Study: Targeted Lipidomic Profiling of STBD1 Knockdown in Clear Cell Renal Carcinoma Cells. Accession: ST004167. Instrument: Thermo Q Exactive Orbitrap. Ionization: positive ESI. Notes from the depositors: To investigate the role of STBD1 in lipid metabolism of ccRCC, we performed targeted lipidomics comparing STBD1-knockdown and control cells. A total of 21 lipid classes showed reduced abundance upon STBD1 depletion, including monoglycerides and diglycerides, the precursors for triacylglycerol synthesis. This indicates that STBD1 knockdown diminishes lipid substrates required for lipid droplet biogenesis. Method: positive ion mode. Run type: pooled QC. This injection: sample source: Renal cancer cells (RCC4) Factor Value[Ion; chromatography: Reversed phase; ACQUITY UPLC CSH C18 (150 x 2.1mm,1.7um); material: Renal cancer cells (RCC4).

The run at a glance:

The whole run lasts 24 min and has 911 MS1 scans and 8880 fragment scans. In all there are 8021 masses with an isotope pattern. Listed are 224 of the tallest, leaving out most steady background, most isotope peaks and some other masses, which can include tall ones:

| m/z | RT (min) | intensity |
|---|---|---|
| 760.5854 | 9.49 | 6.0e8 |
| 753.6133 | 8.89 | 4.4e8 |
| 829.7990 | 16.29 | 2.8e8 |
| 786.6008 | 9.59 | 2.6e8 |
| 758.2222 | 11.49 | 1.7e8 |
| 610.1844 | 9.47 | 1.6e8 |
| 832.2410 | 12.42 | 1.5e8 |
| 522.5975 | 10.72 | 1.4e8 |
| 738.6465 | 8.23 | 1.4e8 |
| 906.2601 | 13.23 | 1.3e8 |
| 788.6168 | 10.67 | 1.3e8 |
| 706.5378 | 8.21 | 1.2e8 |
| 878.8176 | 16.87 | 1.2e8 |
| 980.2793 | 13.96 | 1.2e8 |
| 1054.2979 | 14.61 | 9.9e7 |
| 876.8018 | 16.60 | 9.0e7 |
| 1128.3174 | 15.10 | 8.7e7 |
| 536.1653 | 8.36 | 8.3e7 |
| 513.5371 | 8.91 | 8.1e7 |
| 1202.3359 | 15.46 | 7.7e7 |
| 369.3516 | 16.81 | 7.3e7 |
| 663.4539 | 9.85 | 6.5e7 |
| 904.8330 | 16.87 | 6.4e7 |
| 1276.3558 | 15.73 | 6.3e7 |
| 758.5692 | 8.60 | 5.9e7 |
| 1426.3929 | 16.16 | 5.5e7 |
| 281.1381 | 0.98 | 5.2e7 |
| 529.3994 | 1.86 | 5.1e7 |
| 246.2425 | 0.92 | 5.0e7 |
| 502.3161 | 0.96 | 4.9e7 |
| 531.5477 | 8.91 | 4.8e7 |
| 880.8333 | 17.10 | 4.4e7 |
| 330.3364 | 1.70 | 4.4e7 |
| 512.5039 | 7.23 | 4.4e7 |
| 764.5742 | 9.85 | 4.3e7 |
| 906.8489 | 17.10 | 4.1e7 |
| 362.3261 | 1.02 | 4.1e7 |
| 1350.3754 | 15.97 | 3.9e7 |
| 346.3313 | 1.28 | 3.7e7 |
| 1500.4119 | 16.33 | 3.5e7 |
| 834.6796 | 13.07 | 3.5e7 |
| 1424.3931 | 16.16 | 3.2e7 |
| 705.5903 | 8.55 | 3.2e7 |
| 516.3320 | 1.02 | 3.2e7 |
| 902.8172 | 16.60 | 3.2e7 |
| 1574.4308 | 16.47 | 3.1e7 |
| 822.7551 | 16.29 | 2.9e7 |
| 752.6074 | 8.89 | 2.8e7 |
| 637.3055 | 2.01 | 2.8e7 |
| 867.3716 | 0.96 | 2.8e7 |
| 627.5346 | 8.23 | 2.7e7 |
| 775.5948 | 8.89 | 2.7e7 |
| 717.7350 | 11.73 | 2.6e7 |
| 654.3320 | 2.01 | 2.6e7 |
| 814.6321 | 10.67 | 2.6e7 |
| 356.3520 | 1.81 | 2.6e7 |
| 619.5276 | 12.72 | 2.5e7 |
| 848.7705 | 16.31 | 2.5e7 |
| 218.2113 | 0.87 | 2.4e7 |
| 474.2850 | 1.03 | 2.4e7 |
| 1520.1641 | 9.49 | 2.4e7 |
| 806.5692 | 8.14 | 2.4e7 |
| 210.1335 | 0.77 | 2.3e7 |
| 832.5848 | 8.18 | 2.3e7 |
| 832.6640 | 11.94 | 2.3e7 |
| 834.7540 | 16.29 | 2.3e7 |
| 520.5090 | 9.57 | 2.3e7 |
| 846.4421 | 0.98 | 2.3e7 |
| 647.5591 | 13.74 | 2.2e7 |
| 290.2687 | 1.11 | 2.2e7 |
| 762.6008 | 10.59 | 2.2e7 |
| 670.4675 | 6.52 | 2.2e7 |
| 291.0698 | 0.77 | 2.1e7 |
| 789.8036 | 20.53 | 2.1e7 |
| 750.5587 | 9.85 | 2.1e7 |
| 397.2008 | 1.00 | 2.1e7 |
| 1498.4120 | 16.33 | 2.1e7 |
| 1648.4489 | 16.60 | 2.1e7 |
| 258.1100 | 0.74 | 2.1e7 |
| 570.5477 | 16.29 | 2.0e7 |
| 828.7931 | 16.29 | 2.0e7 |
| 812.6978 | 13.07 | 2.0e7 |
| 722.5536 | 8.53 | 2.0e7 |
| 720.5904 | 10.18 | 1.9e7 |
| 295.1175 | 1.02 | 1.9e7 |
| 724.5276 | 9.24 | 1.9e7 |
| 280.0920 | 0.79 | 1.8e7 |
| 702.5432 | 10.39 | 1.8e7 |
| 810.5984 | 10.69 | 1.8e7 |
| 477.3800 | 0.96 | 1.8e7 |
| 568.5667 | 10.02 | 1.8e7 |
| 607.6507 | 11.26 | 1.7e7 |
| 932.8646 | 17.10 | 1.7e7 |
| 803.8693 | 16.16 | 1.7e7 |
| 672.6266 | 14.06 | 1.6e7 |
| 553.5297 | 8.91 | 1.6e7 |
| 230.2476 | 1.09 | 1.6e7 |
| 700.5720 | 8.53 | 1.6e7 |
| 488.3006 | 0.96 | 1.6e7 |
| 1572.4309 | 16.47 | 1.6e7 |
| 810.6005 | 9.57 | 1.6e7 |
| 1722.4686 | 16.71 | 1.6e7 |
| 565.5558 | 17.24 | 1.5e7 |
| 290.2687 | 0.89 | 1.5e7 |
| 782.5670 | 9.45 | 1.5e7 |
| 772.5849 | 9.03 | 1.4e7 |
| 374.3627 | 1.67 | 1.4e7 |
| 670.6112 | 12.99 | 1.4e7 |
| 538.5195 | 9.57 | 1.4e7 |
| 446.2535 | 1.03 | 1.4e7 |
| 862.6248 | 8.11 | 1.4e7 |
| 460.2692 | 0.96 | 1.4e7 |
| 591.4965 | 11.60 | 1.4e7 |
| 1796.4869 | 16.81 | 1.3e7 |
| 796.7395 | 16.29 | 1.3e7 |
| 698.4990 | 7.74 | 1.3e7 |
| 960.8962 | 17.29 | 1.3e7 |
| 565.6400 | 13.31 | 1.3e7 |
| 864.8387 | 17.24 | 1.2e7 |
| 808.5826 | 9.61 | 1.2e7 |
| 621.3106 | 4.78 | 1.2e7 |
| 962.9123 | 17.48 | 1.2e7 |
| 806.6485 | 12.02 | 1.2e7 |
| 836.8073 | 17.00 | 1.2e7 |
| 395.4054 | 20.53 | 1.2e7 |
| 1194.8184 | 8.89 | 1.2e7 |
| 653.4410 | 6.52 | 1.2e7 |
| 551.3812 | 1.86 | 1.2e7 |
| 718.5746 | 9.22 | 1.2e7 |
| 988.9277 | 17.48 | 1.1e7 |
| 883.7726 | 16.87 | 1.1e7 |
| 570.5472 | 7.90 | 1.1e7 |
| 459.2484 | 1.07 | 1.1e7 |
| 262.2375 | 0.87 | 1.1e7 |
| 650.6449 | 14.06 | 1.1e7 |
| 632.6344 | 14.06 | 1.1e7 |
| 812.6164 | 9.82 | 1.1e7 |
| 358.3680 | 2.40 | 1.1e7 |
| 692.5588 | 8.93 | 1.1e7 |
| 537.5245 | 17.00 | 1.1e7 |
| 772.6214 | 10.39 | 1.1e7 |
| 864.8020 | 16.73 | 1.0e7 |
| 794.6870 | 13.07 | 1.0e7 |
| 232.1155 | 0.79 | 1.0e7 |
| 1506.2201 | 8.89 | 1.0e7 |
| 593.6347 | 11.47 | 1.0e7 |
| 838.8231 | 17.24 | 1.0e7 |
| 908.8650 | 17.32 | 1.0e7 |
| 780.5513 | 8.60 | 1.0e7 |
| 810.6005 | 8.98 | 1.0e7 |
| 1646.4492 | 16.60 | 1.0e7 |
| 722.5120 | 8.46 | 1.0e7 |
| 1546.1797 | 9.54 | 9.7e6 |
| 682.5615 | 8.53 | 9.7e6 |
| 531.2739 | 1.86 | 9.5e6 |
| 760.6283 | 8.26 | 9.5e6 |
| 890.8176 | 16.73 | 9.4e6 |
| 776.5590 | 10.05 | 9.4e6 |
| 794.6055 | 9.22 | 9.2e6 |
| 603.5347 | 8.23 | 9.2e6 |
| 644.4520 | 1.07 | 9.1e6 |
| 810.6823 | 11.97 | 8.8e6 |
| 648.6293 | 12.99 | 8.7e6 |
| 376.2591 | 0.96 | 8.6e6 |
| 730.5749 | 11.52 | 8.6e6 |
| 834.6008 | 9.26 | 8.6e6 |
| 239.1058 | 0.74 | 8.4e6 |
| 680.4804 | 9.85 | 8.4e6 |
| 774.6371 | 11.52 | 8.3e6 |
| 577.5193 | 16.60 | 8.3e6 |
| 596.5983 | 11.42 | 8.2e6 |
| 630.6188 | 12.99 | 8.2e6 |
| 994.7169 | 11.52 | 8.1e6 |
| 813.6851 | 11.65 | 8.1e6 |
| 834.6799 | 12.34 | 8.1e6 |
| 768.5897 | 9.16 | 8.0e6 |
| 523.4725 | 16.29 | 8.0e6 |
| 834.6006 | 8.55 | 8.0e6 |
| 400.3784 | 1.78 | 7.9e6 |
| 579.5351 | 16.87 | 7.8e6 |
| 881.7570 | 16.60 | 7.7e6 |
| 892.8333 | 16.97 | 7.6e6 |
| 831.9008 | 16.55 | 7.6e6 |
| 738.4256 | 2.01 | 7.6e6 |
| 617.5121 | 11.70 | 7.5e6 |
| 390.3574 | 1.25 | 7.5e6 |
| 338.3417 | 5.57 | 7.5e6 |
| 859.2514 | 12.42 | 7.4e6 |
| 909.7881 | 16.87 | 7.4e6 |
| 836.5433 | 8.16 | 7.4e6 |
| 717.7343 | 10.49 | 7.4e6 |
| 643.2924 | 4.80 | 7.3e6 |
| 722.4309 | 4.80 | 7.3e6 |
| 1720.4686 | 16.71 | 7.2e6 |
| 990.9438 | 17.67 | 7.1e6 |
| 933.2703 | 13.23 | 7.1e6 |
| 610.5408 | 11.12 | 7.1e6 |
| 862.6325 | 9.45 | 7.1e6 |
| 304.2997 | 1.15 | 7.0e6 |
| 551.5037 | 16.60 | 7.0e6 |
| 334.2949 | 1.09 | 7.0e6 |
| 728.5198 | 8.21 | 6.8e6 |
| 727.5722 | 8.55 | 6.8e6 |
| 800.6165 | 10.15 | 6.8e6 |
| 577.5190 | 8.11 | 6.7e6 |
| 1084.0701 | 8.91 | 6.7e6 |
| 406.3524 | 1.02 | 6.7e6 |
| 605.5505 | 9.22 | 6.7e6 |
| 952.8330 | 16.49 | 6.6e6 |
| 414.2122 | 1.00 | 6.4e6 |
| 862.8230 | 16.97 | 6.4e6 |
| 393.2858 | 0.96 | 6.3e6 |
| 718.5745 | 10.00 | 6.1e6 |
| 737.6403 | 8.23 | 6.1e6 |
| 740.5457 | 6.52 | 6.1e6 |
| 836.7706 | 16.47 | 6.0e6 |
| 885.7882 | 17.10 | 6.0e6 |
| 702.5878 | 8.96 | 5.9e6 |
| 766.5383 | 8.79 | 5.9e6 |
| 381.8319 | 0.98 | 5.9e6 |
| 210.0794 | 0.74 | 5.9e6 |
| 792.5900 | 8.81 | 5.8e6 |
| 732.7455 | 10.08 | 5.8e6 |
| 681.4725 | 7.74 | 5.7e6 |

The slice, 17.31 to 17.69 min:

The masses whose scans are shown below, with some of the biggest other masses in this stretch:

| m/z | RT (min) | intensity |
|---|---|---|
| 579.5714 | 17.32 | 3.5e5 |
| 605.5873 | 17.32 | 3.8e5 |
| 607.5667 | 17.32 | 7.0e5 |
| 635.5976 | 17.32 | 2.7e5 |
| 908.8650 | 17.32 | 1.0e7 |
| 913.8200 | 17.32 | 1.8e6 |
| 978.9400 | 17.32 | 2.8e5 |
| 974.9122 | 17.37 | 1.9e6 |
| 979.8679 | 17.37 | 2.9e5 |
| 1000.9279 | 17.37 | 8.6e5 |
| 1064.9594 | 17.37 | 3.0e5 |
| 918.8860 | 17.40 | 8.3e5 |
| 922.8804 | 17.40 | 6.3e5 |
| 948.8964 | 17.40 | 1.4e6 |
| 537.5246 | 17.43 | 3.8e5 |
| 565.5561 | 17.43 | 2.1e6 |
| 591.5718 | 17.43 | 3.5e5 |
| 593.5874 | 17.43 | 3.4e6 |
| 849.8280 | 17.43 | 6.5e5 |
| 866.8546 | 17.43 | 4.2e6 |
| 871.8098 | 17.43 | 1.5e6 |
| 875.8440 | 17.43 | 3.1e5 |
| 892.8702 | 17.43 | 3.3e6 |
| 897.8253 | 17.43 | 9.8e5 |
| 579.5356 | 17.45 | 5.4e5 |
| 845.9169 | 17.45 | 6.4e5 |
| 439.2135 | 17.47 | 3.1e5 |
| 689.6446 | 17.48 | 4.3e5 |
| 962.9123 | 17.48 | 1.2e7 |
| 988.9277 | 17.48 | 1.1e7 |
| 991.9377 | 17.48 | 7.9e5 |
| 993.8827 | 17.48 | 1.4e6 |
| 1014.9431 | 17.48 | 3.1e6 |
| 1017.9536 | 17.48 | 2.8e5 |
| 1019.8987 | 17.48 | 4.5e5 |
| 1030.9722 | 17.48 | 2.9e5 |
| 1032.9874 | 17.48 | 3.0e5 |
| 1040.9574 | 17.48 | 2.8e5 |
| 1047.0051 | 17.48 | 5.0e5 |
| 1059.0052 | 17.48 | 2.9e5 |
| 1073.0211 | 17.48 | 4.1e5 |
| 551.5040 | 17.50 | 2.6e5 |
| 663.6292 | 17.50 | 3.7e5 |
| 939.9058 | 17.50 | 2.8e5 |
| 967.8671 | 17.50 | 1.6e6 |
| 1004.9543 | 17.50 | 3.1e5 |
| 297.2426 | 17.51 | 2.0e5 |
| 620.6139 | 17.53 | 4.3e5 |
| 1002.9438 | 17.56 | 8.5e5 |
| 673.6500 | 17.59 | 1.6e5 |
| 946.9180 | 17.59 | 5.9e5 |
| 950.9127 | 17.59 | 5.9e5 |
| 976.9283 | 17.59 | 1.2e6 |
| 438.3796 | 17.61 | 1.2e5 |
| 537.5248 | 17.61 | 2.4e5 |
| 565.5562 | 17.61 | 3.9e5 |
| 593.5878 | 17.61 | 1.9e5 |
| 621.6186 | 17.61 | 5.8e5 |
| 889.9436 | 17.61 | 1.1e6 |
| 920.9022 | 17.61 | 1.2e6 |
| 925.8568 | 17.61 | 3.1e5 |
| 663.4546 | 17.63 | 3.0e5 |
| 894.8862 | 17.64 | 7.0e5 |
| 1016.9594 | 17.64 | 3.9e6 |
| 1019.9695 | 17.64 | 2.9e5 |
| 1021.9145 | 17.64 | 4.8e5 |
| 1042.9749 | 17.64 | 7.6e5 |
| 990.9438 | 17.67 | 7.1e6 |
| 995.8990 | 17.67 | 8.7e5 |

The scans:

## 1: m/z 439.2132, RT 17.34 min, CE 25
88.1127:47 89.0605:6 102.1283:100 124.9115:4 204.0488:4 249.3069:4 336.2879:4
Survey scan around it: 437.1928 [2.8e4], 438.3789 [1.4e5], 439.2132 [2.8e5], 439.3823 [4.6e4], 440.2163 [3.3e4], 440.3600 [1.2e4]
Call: Low-mass fragments fit 102.1283 C6H16N+, 89.0605 C4H9O2+, 88.1127 C5H14N+. Candidate ion formulas, none certain: C27H27N4O2+, score 0.41. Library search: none.

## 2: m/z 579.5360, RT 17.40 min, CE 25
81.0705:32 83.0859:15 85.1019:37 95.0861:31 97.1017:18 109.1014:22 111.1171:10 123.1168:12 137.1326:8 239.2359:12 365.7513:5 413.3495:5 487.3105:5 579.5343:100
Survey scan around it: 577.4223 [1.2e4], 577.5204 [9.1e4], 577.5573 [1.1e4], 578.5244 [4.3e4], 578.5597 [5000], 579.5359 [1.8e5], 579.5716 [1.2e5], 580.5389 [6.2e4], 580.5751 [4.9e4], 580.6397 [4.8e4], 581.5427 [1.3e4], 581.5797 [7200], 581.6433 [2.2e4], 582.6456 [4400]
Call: C37H71O4+; most likely C37H72O5 as [M+H-H2O]+. No structure assigned.
Fragment ions: 81.0705 = C6H9+; 83.0859 = C6H11+; 85.1019 = C6H13+; 95.0861 = C7H11+; 97.1017 = C7H13+; 109.1014 = C8H13+; 111.1171 = C8H15+; 123.1168 = C9H15+; 137.1326 = C10H17+; 579.5343 = C37H71O4+ (precursor)

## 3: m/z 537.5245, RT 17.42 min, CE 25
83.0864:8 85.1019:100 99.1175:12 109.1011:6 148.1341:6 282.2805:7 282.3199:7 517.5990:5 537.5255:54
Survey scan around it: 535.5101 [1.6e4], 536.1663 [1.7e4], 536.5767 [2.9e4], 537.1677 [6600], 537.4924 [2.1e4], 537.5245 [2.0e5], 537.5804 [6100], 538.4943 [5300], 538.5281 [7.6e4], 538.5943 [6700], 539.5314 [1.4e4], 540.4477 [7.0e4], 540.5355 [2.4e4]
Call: Ion formula probably C35H69O3+.
Fragment ions: 83.0864 = C6H11+; 85.1019 = C6H13+; 99.1175 = C7H15+; 109.1011 = C8H13+; 537.5255 = C35H69O3+ (precursor)

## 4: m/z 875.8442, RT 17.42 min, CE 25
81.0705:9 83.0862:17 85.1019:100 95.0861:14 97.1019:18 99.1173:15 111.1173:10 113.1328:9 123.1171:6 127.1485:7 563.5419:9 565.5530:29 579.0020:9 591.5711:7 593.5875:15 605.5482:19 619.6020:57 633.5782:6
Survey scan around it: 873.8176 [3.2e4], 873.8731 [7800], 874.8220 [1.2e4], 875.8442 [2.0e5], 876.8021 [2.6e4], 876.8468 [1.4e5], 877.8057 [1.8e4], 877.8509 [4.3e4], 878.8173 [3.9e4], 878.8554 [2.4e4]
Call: Ion formula probably C57H111O5+.
Fragment ions: 81.0705 = C6H9+; 83.0862 = C6H11+; 85.1019 = C6H13+; 95.0861 = C7H11+; 97.1019 = C7H13+; 99.1173 = C7H15+; 111.1173 = C8H15+; 113.1328 = C8H17+; 123.1171 = C9H15+; 127.1485 = C9H19+; 563.5419 = C37H71O3+

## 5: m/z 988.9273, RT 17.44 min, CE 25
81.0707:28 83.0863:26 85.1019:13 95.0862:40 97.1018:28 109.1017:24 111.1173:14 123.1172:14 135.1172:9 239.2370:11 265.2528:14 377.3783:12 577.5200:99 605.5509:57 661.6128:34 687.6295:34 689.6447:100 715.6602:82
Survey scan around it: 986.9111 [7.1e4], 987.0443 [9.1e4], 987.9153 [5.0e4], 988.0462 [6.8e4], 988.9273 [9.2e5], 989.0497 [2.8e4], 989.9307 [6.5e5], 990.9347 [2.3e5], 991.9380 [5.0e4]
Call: Level 3: TG 60:2 | C63H118O6 | [M+NH4]+.
Fragment ions: 81.0707 = C6H9+; 83.0863 = C6H11+; 85.1019 = C6H13+; 95.0862 = C7H11+; 97.1018 = C7H13+; 109.1017 = C8H13+; 111.1173 = C8H15+; 123.1172 = C9H15+; 135.1172 = C10H15+; 577.5200 = C37H69O4+

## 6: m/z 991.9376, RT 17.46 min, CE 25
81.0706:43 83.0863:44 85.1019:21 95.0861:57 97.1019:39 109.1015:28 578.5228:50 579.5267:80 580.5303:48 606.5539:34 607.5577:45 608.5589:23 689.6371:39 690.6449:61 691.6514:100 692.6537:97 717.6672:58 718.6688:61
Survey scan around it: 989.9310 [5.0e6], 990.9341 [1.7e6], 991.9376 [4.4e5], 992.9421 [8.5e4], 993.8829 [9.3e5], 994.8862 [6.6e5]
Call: Ion formula C62H123N2O6+; adduct and structure open. Another ion of the same compound would help confirm this.
Fragment ions: 81.0706 = C6H9+; 83.0863 = C6H11+; 85.1019 = C6H13+; 95.0861 = C7H11+; 97.1019 = C7H13+; 109.1015 = C8H13+; 689.6371 = C44H83NO4+•; 690.6449 = C44H84NO4+; 717.6672 = C46H87NO4+•

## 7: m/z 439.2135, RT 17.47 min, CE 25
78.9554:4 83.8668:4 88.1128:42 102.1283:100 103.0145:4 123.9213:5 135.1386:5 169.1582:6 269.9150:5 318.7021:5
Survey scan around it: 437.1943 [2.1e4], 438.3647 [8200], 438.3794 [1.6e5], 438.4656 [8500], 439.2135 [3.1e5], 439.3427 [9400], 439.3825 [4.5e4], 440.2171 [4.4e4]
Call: Low-mass fragments fit 102.1283 C6H16N+, 88.1128 C5H14N+. Candidate ion formulas, none certain: C27H27N4O2+, score 0.13. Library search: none.

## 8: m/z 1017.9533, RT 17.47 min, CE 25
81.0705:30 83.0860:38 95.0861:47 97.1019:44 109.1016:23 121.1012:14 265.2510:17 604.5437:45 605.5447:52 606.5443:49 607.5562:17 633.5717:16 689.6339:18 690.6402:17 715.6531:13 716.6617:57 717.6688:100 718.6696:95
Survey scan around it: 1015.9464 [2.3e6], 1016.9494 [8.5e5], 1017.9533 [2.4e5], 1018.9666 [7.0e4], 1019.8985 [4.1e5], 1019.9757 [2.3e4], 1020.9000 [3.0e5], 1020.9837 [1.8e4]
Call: Ion formula C64H125N2O6+; adduct and structure open. Another ion of the same compound would help confirm this.
Fragment ions: 81.0705 = C6H9+; 83.0860 = C6H11+; 95.0861 = C7H11+; 97.1019 = C7H13+; 109.1016 = C8H13+; 121.1012 = C9H13+; 604.5437 = C39H72O4+•; 633.5717 = C40H75NO4+•; 689.6339 = C44H83NO4+•; 715.6531 = C46H85NO4+•; 717.6688 = C46H87NO4+•

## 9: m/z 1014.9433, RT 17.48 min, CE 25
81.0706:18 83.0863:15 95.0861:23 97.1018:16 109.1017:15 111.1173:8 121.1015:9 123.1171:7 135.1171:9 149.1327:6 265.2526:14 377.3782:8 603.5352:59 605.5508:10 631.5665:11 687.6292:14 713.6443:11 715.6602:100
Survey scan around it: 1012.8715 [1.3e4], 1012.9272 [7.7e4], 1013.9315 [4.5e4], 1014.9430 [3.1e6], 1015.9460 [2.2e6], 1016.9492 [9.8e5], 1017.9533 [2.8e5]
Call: [M+NH4]+ of TG 62:3, C65H120O6 (rule-based lipid annotation). Sum composition; the individual chains are not resolved.
Fragment ions: 81.0706 = C6H9+; 83.0863 = C6H11+; 95.0861 = C7H11+; 97.1018 = C7H13+; 109.1017 = C8H13+; 111.1173 = C8H15+; 121.1015 = C9H13+; 123.1171 = C9H15+; 135.1171 = C10H15+; 149.1327 = C11H17+

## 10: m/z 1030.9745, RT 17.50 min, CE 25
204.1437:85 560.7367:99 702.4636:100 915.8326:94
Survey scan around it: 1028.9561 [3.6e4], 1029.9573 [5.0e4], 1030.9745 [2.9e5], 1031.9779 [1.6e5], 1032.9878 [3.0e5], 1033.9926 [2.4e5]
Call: Ion formula probably C66H128NO6+. Much of the strong signal is not assigned to this ion.

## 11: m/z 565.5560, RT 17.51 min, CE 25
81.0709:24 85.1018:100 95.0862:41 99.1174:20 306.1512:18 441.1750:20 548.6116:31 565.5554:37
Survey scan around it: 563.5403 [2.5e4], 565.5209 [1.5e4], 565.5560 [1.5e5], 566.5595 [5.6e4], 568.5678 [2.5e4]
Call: Ion formula probably C37H73O3+. A better scan would help confirm this.
Fragment ions: 81.0709 = C6H9+; 85.1018 = C6H13+; 95.0862 = C7H11+; 99.1174 = C7H15+; 565.5554 = C37H73O3+ (precursor)

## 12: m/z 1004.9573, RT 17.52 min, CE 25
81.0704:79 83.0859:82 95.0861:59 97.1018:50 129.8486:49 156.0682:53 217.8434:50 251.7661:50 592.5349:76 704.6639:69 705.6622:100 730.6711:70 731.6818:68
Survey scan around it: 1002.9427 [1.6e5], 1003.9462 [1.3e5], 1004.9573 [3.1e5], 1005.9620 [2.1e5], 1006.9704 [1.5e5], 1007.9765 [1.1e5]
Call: Ion formula probably C64H126NO6+.

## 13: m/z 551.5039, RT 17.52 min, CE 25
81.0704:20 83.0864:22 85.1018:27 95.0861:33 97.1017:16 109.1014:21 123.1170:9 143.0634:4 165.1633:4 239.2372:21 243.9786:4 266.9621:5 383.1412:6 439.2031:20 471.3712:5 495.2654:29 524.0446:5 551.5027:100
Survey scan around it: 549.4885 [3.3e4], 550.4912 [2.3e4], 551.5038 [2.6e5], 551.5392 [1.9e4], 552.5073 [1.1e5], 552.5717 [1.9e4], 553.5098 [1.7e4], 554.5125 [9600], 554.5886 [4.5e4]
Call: Low-mass fragments fit 123.1170 C9H15+, 109.1014 C8H13+, 97.1017 C7H13+, 95.0861 C7H11+, 85.1018 C6H13+, 83.0864 C6H11+, 81.0704 C6H9+. No confident formula. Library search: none.

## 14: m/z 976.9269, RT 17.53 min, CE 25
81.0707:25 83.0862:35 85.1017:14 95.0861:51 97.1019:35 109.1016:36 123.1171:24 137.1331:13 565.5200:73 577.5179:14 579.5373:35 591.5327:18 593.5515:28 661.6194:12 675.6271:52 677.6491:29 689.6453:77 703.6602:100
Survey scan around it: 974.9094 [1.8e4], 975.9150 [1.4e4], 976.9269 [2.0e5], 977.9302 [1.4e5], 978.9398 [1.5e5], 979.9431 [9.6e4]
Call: Lipid: TG 59:1 (C62H118O6, [M+NH4]+).
Fragment ions: 81.0707 = C6H9+; 83.0862 = C6H11+; 85.1017 = C6H13+; 95.0861 = C7H11+; 97.1019 = C7H13+; 109.1016 = C8H13+; 123.1171 = C9H15+; 137.1331 = C10H17+; 565.5200 = C36H69O4+; 579.5373 = C37H71O4+; 593.5515 = C38H73O4+; 677.6491 = C44H85O4+; 689.6453 = C45H85O4+

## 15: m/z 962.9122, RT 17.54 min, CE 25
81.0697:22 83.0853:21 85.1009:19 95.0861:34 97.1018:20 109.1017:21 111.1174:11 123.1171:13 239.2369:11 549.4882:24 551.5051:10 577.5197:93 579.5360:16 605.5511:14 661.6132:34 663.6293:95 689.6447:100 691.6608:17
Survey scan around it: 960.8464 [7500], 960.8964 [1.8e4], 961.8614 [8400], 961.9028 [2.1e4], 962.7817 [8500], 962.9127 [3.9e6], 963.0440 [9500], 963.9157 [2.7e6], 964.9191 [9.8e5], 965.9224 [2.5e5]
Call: Level 3: TG 58:1 | C61H116O6 | [M+NH4]+. Only the total of carbons and double bonds is known.
Fragment ions: 81.0697 = C6H9+; 83.0853 = C6H11+; 85.1009 = C6H13+; 95.0861 = C7H11+; 97.1018 = C7H13+; 109.1017 = C8H13+; 111.1174 = C8H15+; 123.1171 = C9H15+; 551.5051 = C35H67O4+; 579.5360 = C37H71O4+

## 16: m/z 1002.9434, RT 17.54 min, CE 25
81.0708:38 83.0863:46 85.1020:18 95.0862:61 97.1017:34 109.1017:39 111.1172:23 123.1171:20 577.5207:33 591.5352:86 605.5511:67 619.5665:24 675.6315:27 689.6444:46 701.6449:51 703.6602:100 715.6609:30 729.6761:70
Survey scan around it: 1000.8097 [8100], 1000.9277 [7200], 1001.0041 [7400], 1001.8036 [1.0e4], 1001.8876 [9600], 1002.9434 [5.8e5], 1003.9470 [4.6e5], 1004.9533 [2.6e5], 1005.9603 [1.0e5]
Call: Level 3: TG 61:2 | C64H120O6 | [M+NH4]+.
Fragment ions: 81.0708 = C6H9+; 83.0863 = C6H11+; 85.1020 = C6H13+; 95.0862 = C7H11+; 97.1017 = C7H13+; 109.1017 = C8H13+; 111.1172 = C8H15+; 123.1171 = C9H15+; 577.5207 = C37H69O4+; 675.6315 = C44H83O4+; 715.6609 = C47H87O4+

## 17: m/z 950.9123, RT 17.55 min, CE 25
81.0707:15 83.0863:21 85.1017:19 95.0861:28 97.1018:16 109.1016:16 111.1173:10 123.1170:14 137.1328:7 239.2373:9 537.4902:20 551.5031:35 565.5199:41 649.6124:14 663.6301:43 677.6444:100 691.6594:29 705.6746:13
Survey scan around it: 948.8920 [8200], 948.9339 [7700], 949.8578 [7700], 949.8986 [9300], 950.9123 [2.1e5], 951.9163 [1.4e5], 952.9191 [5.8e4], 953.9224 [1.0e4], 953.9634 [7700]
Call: Lipid: TG 57:0 (C60H116O6, [M+NH4]+). Only the total of carbons and double bonds is known.
Fragment ions: 81.0707 = C6H9+; 83.0863 = C6H11+; 85.1017 = C6H13+; 95.0861 = C7H11+; 97.1018 = C7H13+; 109.1016 = C8H13+; 111.1173 = C8H15+; 123.1170 = C9H15+; 137.1328 = C10H17+; 239.2373 = C16H31O+; 537.4902 = C34H65O4+; 565.5199 = C36H69O4+; 663.6301 = C43H83O4+

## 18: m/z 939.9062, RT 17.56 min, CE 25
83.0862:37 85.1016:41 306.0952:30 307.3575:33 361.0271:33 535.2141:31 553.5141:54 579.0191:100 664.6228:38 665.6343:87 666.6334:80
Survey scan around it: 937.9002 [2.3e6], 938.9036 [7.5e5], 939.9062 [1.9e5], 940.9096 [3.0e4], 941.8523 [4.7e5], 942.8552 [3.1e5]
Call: Ion formula C58H119N2O6+; adduct and structure open. Another ion of the same compound would help confirm this.

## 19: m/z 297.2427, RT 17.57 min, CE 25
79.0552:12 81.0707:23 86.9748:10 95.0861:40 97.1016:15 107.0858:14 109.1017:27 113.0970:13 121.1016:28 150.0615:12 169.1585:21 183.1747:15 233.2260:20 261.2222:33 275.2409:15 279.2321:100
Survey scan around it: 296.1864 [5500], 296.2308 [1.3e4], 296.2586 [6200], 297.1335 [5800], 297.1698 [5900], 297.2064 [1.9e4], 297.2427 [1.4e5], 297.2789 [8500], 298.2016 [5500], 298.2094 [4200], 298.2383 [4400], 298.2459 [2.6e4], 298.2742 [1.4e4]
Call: Ion formula C18H33O3+; adduct and structure open.
Fragment ions: 79.0552 = C6H7+; 81.0707 = C6H9+; 95.0861 = C7H11+; 97.1016 = C7H13+; 107.0858 = C8H11+ loss of C10H22O3; 109.1017 = C8H13+ loss of C10H20O3; 113.0970 = C7H13O+ loss of C11H20O2; 121.1016 = C9H13+ loss of C9H20O3; 169.1585 = C11H21O+ loss of C7H12O2; 183.1747 = C12H23O+ loss of C6H10O2; 261.2222 = C18H29O+ loss of 2 H2O

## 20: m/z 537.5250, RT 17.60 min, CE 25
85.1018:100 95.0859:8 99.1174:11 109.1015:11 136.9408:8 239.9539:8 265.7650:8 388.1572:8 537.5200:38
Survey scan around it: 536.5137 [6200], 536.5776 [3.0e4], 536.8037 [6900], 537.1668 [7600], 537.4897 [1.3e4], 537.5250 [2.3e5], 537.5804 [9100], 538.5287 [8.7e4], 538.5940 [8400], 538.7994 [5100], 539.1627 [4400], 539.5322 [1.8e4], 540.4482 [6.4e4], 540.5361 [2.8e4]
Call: Ion formula probably C35H69O3+. A better scan would help confirm this.
Fragment ions: 85.1018 = C6H13+; 95.0859 = C7H11+; 99.1174 = C7H15+; 109.1015 = C8H13+

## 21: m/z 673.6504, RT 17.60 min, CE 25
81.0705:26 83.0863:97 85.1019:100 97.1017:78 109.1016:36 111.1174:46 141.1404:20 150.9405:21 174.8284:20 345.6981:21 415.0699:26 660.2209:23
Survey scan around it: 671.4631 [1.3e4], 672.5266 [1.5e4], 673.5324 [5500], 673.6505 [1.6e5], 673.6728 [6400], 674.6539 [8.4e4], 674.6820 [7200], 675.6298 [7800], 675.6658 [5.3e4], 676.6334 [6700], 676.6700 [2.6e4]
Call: Candidate ion formulas, none certain: C45H85O3+, score 0.85. Top candidate: [M+H]+ of C45H84O3. Assuming C45H85O3+: fragments: 111.1174 C8H15+, 109.1016 C8H13+, 97.1017 C7H13+, 85.1019 C6H13+, 83.0863 C6H11+, 81.0705 C6H9+. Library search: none.

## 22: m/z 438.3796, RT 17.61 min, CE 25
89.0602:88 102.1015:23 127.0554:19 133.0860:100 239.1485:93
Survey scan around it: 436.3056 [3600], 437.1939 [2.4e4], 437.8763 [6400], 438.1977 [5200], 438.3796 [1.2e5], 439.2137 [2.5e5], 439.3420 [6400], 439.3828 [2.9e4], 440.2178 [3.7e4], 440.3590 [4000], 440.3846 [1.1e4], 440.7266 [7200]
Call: Ion formula probably C23H52NO6+.
Candidates for C23H48O6 [M+NH4]+, with the chance of each: 2-[2-[2-[2-(2-tridecoxyethoxy)ethoxy]ethoxy]ethoxy]ethanol, CCCCCCCCCCCCCOCCOCCOCCOCCOCCO: 0.13; other: 0.87

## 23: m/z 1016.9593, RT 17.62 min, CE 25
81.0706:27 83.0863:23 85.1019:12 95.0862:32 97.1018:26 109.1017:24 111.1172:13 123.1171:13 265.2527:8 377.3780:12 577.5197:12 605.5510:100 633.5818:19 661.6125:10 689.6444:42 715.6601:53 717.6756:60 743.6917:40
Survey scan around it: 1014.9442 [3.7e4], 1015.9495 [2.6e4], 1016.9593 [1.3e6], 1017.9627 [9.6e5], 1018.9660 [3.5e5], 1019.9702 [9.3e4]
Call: triacylglycerol; TG 62:2; C65H122O6; [M+NH4]+. Sum composition; the individual chains are not resolved.
Fragment ions: 81.0706 = C6H9+; 83.0863 = C6H11+; 85.1019 = C6H13+; 95.0862 = C7H11+; 97.1018 = C7H13+; 109.1017 = C8H13+; 111.1172 = C8H15+; 123.1171 = C9H15+

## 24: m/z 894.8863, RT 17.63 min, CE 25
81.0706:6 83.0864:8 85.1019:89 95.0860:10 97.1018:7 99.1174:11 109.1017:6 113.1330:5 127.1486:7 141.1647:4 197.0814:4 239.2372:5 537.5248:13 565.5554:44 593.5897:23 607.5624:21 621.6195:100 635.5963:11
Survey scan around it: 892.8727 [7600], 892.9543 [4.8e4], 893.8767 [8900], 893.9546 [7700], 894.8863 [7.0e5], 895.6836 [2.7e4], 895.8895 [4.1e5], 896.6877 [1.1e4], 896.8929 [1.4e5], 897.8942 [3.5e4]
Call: Ion formula probably C57H116NO5+.
Fragment ions: 81.0706 = C6H9+; 83.0864 = C6H11+; 85.1019 = C6H13+; 95.0860 = C7H11+; 97.1018 = C7H13+; 99.1174 = C7H15+; 109.1017 = C8H13+; 113.1330 = C8H17+; 127.1486 = C9H19+; 141.1647 = C10H21+; 239.2372 = C16H31O+; 593.5897 = C39H77O3+; 621.6195 = C41H81O3+

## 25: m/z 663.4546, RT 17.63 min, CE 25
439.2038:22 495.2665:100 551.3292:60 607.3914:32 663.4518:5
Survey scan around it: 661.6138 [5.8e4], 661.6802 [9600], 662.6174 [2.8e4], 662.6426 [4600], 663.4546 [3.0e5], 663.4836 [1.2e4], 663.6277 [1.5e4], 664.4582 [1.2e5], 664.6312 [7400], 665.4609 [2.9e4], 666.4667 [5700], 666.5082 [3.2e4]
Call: [M+H]+ of C42H63O4P, probably Tris(2,4-di-tert-butylphenyl)phosphate, CC(C)(C)c1ccc(OP(=O)(Oc2ccc(C(C)(C)C)cc2C(C)(C)C)Oc2ccc(C(C)(C)C)cc2C(C)(C)C)c(C(C)(C)C)c1.

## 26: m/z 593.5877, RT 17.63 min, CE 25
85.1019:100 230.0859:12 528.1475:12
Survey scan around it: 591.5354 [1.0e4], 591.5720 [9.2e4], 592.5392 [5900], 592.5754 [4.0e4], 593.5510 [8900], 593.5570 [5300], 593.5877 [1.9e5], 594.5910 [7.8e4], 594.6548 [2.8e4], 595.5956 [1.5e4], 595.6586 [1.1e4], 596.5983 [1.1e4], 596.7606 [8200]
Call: Ion formula probably C39H77O3+.
Fragment ions: 85.1019 = C6H13+

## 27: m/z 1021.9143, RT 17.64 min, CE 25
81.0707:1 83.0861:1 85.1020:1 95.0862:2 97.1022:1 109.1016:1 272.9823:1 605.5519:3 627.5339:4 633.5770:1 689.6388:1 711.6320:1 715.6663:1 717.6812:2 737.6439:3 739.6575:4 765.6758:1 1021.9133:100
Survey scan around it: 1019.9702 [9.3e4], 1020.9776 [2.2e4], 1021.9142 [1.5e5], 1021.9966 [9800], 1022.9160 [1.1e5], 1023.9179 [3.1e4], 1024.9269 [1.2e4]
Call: Elutes with scan 23, and together they fit one molecule, C65H122O6, as [M+NH4]+ there and [M+Na]+ here. So this ion is probably C65H122NaO6+.
Fragment ions: 81.0707 = C6H9+; 83.0861 = C6H11+; 85.1020 = C6H13+; 95.0862 = C7H11+; 97.1022 = C7H13+; 109.1016 = C8H13+; 627.5339 = C39H72NaO4+; 717.6812 = C47H89O4+; 737.6439 = C47H86NaO4+; 765.6758 = C49H90NaO4+; 1021.9133 = C65H122NaO6+ (precursor)

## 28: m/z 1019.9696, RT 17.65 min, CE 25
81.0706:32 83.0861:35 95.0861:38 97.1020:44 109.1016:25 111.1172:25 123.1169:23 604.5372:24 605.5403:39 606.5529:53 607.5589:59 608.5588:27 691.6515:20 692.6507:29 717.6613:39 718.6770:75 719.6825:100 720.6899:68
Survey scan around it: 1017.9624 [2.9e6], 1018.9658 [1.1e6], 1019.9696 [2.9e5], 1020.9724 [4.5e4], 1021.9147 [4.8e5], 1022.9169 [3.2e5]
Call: Ion formula C64H127N2O6+; adduct and structure open. Another ion of the same compound would help confirm this.
Fragment ions: 81.0706 = C6H9+; 83.0861 = C6H11+; 95.0861 = C7H11+; 97.1020 = C7H13+; 109.1016 = C8H13+; 111.1172 = C8H15+; 123.1169 = C9H15+; 605.5403 = C38H71NO4+•; 720.6899 = C46H90NO4+

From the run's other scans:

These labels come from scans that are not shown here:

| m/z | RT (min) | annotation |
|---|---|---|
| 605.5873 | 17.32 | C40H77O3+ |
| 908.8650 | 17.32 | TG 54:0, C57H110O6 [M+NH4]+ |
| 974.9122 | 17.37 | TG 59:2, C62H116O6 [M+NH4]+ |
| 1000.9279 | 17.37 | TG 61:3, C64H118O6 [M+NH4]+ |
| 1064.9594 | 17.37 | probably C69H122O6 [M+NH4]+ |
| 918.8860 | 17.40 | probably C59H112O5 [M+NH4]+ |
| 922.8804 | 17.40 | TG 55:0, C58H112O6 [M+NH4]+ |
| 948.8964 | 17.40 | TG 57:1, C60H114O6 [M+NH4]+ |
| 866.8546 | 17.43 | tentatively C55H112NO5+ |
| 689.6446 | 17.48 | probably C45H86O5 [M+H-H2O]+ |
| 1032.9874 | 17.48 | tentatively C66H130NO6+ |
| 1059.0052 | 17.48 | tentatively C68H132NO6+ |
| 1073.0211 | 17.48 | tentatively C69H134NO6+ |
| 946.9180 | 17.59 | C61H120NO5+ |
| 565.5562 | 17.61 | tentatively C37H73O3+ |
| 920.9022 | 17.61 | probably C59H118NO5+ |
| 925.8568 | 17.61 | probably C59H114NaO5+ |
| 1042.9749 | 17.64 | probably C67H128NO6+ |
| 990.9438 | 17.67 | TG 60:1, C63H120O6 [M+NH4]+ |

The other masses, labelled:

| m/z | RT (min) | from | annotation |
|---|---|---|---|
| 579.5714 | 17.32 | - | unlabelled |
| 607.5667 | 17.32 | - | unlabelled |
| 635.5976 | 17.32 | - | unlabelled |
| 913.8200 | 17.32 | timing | probably [M+Na]+ of the molecule that gives 908.8650 (TG 54:0) |
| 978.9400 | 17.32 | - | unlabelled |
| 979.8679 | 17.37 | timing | probably [M+Na]+ of the molecule that gives 974.9122 (TG 59:2) |
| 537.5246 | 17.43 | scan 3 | tentatively C35H69O3+ |
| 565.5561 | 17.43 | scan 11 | tentatively C37H73O3+ |
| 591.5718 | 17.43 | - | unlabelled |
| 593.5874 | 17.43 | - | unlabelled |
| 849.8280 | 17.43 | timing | probably [M+H]+ of the molecule that gives 866.8546 (tentatively C55H108O5) |
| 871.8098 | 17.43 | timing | probably [M+Na]+ of the molecule that gives 866.8546 (tentatively C55H108O5) |
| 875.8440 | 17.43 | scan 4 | tentatively C57H111O5+, which with 897.8253 and 892.8702 fits [M+H]+ of C57H110O5 |
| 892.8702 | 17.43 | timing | probably [M+NH4]+ of the molecule that gives 875.8440 (tentatively C57H110O5) |
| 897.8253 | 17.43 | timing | probably [M+Na]+ of the molecule that gives 875.8440 (tentatively C57H110O5) |
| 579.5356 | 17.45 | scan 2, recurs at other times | probably C37H72O5 [M+H-H2O]+ (perhaps background, or a peak's tail) |
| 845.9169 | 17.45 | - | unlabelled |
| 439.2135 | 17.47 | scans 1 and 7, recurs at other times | unlabelled (perhaps background, or a peak's tail) |
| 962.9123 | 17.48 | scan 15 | TG 58:1, C61H116O6 [M+NH4]+ |
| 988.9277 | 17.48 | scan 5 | TG 60:2, C63H118O6 [M+NH4]+ |
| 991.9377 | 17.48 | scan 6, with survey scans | probably an isotope peak of 988.9277, and not the ion that its scan alone suggests |
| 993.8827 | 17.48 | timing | probably [M+Na]+ of the molecule that gives 988.9277 (TG 60:2) |
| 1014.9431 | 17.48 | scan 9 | TG 62:3, C65H120O6 [M+NH4]+ |
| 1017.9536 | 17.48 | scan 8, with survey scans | probably an isotope peak of 1014.9431, and not the ion that its scan alone suggests |
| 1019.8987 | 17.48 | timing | probably [M+Na]+ of the molecule that gives 1014.9431 (TG 62:3) |
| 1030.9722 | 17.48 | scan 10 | tentatively C66H128NO6+ (the spectrum may be mixed) |
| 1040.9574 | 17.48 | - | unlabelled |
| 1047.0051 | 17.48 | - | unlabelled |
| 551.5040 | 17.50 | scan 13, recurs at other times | unlabelled (perhaps background, or a peak's tail) |
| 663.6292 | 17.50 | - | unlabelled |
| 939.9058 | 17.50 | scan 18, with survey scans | probably an isotope peak of 936.8966, and not the ion that its scan alone suggests |
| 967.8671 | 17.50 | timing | probably [M+Na]+ of the molecule that gives 962.9123 (TG 58:1) |
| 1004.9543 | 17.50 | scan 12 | tentatively C64H126NO6+ |
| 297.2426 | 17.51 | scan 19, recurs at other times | C18H33O3+ (perhaps background, or a peak's tail) |
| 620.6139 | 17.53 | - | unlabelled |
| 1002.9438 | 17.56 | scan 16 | TG 61:2, C64H120O6 [M+NH4]+ |
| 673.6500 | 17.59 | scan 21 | unlabelled |
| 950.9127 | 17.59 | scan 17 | TG 57:0, C60H116O6 [M+NH4]+ |
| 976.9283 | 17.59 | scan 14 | TG 59:1, C62H118O6 [M+NH4]+ |
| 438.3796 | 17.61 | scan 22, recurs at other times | tentatively C23H52NO6+ (perhaps background, or a peak's tail) |
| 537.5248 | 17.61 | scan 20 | tentatively C35H69O3+ |
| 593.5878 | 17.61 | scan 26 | tentatively C39H77O3+ |
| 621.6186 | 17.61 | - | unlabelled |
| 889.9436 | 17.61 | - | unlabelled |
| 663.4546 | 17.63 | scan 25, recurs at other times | likely Tris(2,4-di-tert-butylphenyl)phosphate, C42H63O4P [M+H]+, usually a lab contaminant (perhaps background, or a peak's tail) |
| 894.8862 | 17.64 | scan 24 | tentatively C57H116NO5+ |
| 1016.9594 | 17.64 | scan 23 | TG 62:2, C65H122O6 [M+NH4]+ |
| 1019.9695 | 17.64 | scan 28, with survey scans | probably an isotope peak of 1016.9594, and not the ion that its scan alone suggests |
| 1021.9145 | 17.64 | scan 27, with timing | probably [M+Na]+ of the molecule that gives 1016.9594 (TG 62:2) |
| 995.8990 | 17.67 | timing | probably [M+Na]+ of the molecule that gives 990.9438 (TG 60:1) |

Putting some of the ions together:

- At 17.32 min, 2 masses probably come from one molecule, TG 54:0 (C57H110O6): 908.8650 [M+NH4]+ and 913.8200 [M+Na]+.
- At 17.37 min, 2 masses probably come from one molecule, TG 59:2 (C62H116O6): 974.9122 [M+NH4]+ and 979.8679 [M+Na]+.
- At 17.43 min, 3 masses probably come from one molecule, C57H110O5: 875.8440 [M+H]+, 897.8253 [M+Na]+ and 892.8702 [M+NH4]+.
- At 17.43 min, 3 masses probably come from one molecule, C55H108O5: 866.8546 [M+NH4]+, 849.8280 [M+H]+ and 871.8098 [M+Na]+.
- At 17.48 min, 2 masses probably come from one molecule, TG 58:1 (C61H116O6): 962.9123 [M+NH4]+ and 967.8671 [M+Na]+.
- At 17.48 min, 2 masses probably come from one molecule, TG 60:2 (C63H118O6): 988.9277 [M+NH4]+ and 993.8827 [M+Na]+.
- At 17.48 min, 2 masses probably come from one molecule, TG 62:3 (C65H120O6): 1014.9431 [M+NH4]+ and 1019.8987 [M+Na]+.
- At 17.64 min, 2 masses probably come from one molecule, TG 62:2 (C65H122O6): 1016.9594 [M+NH4]+ and 1021.9145 [M+Na]+.
- At 17.67 min, 2 masses probably come from one molecule, TG 60:1 (C63H120O6): 990.9438 [M+NH4]+ and 995.8990 [M+Na]+.